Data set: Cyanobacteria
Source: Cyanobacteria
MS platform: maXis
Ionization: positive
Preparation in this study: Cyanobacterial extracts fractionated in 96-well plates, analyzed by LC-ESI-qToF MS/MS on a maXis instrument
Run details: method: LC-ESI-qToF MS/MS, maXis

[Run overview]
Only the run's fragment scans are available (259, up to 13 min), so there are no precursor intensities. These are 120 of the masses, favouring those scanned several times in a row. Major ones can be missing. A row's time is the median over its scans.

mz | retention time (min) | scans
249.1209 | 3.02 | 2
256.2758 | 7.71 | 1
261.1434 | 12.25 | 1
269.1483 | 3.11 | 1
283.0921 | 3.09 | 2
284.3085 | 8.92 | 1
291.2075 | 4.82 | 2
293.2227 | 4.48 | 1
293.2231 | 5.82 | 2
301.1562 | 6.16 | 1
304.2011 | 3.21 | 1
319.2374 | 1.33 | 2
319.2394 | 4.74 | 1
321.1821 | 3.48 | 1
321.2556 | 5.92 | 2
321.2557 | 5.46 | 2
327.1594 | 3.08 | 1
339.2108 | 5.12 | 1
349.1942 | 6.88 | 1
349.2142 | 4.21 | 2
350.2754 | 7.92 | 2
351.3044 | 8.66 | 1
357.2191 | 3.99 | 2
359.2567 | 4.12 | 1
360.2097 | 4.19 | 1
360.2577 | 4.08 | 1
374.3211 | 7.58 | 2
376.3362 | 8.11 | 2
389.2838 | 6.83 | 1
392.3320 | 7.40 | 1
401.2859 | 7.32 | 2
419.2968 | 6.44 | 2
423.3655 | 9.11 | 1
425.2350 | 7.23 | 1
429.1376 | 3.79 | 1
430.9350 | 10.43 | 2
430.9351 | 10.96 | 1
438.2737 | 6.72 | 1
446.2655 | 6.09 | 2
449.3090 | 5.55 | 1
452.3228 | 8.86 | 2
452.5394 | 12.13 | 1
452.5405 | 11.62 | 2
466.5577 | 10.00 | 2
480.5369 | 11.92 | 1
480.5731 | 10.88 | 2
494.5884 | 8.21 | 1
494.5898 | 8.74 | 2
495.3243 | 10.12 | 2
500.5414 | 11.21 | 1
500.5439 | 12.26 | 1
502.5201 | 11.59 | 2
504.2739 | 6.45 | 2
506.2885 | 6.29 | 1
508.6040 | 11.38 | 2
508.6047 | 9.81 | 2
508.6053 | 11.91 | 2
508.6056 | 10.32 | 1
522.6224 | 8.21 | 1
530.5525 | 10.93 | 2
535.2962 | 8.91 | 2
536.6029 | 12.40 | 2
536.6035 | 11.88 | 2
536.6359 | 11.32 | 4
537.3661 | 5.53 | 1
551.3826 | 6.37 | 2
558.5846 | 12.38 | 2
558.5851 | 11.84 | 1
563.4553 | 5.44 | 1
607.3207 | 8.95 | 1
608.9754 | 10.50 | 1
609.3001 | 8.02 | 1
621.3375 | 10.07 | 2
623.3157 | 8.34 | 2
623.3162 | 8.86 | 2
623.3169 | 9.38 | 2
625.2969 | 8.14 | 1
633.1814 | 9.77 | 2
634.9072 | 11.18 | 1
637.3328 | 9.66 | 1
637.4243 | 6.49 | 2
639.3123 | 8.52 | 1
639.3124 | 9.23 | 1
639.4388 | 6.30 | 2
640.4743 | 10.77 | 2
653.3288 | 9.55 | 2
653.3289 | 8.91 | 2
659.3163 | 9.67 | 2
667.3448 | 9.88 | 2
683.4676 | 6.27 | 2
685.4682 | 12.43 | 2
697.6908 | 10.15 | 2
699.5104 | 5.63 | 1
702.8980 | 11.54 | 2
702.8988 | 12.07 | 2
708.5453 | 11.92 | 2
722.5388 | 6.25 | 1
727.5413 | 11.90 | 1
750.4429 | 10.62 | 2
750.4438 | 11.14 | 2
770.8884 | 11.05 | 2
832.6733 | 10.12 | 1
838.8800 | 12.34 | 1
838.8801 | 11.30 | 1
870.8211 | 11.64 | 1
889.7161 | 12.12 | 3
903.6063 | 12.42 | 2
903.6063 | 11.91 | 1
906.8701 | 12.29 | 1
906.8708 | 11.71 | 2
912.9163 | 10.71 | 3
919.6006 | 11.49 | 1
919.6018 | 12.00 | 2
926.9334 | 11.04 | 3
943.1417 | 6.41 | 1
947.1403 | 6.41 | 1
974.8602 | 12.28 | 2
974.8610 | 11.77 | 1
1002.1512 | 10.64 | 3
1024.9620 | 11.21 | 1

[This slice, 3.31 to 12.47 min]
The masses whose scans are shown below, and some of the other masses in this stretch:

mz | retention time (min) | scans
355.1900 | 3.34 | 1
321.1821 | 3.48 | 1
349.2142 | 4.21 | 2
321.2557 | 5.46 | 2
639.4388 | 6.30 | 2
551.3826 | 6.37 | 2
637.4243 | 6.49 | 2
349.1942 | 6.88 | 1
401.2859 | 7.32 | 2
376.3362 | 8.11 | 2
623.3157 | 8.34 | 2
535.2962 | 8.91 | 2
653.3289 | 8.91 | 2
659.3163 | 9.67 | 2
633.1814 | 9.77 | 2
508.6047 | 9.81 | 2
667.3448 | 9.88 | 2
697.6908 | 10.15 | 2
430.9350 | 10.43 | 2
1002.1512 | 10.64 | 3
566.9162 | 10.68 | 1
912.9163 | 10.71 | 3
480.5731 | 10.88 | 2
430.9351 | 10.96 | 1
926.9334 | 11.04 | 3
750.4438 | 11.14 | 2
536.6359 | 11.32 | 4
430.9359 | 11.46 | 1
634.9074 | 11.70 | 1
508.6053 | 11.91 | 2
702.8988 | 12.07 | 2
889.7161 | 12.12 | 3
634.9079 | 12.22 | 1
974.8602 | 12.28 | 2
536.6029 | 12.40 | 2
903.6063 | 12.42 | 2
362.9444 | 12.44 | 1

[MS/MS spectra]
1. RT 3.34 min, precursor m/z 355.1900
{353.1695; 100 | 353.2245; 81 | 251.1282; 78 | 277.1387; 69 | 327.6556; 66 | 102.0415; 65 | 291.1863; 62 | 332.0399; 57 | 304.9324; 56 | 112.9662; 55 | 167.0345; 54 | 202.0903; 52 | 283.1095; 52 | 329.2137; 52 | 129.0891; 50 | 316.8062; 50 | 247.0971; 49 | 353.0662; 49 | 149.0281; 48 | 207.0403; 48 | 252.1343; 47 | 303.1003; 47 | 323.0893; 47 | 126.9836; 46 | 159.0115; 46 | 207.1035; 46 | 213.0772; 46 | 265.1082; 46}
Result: Best ion formula, uncertain: C20H28NaO4+. This scan alone may not settle the call.

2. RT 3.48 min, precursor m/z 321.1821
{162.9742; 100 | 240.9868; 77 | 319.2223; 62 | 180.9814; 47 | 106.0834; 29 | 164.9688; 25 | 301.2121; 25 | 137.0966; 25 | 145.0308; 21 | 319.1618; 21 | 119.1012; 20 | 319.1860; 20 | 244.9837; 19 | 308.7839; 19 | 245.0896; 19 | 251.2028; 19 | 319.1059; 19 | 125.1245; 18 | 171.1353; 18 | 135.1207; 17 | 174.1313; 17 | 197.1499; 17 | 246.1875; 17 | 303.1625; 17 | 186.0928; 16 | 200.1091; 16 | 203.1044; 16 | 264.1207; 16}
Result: Best ion formula, uncertain: C20H26NaO2+. This ion alone may not settle the call. Some main peaks are unassigned, so the spectrum may be mixed.

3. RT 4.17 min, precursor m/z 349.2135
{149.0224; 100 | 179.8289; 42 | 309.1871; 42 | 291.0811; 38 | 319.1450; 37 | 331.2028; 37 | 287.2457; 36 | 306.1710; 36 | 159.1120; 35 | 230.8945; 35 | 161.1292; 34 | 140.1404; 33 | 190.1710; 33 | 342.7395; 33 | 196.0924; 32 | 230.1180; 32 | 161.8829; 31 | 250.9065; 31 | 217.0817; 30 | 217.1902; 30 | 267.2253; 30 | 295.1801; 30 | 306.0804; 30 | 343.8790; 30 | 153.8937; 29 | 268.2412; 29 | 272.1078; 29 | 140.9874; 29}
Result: Best ion formula, uncertain: C22H30NaO2+. This ion alone may not settle the call.

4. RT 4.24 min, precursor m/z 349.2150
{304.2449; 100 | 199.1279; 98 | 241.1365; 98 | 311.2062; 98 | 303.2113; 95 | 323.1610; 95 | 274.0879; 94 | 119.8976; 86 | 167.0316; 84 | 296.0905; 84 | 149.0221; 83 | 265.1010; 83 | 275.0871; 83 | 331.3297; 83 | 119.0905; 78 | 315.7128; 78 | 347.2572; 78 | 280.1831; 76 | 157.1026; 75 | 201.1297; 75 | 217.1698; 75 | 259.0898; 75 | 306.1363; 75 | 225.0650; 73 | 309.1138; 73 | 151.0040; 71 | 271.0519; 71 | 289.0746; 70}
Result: Best ion formula, uncertain: C22H30NaO2+. This ion alone may not settle the call.

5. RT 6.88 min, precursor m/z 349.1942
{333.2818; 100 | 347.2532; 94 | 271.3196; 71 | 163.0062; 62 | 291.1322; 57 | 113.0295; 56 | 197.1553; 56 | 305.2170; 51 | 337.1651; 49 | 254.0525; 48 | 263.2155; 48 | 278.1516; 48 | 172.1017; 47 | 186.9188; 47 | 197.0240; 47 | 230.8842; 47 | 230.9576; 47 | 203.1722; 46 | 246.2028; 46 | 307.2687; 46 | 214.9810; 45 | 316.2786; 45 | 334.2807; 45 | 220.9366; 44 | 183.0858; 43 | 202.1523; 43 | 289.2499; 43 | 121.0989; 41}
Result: Best ion formula, uncertain: C22H30KO+. This ion alone may not settle the call.

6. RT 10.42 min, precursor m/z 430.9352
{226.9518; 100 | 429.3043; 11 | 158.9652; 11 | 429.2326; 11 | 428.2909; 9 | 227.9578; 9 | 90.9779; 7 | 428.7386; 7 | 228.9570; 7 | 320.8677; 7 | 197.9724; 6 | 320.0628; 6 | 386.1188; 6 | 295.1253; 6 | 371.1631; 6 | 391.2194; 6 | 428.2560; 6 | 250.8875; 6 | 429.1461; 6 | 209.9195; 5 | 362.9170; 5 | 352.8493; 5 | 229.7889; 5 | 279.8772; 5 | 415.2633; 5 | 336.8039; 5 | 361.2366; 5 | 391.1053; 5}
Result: Reads as inorganic or metal-containing ion. This scan alone may not settle the call. (p = 0.78)

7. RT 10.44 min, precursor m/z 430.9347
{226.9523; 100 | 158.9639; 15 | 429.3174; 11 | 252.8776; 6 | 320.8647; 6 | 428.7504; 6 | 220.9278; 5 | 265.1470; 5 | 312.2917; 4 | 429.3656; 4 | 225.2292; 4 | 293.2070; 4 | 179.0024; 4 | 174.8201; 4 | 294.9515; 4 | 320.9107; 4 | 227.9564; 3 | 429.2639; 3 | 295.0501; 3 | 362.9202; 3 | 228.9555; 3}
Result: Reads as inorganic or metal-containing ion. (p = 0.80)

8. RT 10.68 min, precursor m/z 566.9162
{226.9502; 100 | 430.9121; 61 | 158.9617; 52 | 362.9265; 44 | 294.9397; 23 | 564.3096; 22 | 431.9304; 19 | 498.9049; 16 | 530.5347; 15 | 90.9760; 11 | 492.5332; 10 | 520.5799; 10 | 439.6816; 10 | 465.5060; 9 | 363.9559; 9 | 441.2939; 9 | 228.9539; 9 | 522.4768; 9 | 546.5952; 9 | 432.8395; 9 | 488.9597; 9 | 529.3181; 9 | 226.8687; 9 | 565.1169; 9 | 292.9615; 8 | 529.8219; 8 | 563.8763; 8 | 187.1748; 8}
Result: Reads as inorganic or metal-containing ion. This scan alone may not settle the call. (p = 0.54)

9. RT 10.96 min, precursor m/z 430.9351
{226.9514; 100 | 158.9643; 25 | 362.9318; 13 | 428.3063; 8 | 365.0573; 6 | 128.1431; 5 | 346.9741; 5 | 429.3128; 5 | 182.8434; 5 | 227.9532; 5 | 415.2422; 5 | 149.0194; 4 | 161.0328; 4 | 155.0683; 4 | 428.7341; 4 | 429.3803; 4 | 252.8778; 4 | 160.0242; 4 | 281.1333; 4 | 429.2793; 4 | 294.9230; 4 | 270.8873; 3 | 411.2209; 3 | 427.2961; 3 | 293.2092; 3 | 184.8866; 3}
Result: Reads as inorganic or metal-containing ion. (p = 0.80)

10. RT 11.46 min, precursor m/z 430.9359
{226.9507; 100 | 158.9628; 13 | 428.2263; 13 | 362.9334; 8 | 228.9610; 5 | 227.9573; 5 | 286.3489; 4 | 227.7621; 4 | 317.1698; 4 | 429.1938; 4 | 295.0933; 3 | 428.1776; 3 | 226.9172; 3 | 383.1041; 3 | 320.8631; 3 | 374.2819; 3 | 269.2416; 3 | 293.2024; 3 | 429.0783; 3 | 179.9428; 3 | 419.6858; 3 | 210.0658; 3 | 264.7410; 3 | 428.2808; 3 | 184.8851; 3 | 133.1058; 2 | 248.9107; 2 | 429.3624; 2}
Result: Reads as inorganic or metal-containing ion. (p = 0.80)

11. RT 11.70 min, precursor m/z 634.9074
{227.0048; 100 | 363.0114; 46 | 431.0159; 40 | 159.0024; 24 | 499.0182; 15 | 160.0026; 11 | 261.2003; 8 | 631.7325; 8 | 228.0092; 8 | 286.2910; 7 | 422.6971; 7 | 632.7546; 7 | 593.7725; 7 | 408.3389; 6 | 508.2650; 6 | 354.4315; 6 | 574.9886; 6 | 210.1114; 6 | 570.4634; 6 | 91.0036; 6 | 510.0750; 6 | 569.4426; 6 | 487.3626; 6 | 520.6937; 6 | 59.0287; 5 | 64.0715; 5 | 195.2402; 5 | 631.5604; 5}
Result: Reads as inorganic or metal-containing ion. This scan alone may not settle the call. (p = 0.74)

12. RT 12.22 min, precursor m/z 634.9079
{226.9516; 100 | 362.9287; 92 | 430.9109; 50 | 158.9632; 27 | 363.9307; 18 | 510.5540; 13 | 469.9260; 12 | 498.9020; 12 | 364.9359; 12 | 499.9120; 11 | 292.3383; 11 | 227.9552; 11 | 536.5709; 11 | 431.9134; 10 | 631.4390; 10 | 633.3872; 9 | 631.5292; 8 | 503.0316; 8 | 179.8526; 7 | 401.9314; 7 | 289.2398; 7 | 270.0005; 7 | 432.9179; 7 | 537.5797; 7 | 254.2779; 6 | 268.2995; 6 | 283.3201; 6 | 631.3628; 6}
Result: Reads as inorganic or metal-containing ion. (p = 0.80)

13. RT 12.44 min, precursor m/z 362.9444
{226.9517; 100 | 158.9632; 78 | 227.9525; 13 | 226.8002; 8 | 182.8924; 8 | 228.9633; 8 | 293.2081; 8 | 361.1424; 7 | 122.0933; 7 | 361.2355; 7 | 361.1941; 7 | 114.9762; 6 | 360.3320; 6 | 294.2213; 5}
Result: Reads as inorganic or metal-containing ion. (p = 0.80)

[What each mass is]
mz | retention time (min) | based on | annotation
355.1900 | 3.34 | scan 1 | tentatively C20H28NaO4+
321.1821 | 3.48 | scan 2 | tentatively C20H26NaO2+ (the spectrum may be mixed)
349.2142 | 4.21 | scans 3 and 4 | tentatively C22H30NaO2+
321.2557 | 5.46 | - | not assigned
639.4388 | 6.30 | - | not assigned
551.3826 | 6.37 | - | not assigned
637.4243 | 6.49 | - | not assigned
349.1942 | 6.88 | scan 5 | tentatively C22H30KO+
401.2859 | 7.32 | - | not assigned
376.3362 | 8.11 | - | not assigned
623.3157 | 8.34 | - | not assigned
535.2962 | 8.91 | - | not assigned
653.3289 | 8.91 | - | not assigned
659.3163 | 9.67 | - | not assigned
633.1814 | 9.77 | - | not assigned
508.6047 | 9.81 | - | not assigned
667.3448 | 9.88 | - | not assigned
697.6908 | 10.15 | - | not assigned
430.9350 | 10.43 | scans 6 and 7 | probably an inorganic or metal-containing ion
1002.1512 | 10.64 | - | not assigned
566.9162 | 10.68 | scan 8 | probably an inorganic or metal-containing ion
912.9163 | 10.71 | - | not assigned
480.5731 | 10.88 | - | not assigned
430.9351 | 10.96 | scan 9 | probably an inorganic or metal-containing ion
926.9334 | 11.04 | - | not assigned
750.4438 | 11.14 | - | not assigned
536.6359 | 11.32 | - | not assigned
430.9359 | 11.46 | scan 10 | probably an inorganic or metal-containing ion
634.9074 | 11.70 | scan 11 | probably an inorganic or metal-containing ion
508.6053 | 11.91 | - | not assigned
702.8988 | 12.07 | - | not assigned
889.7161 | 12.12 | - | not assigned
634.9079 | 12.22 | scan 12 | probably an inorganic or metal-containing ion
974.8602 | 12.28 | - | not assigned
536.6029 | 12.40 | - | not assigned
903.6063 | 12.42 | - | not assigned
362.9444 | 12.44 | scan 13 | probably an inorganic or metal-containing ion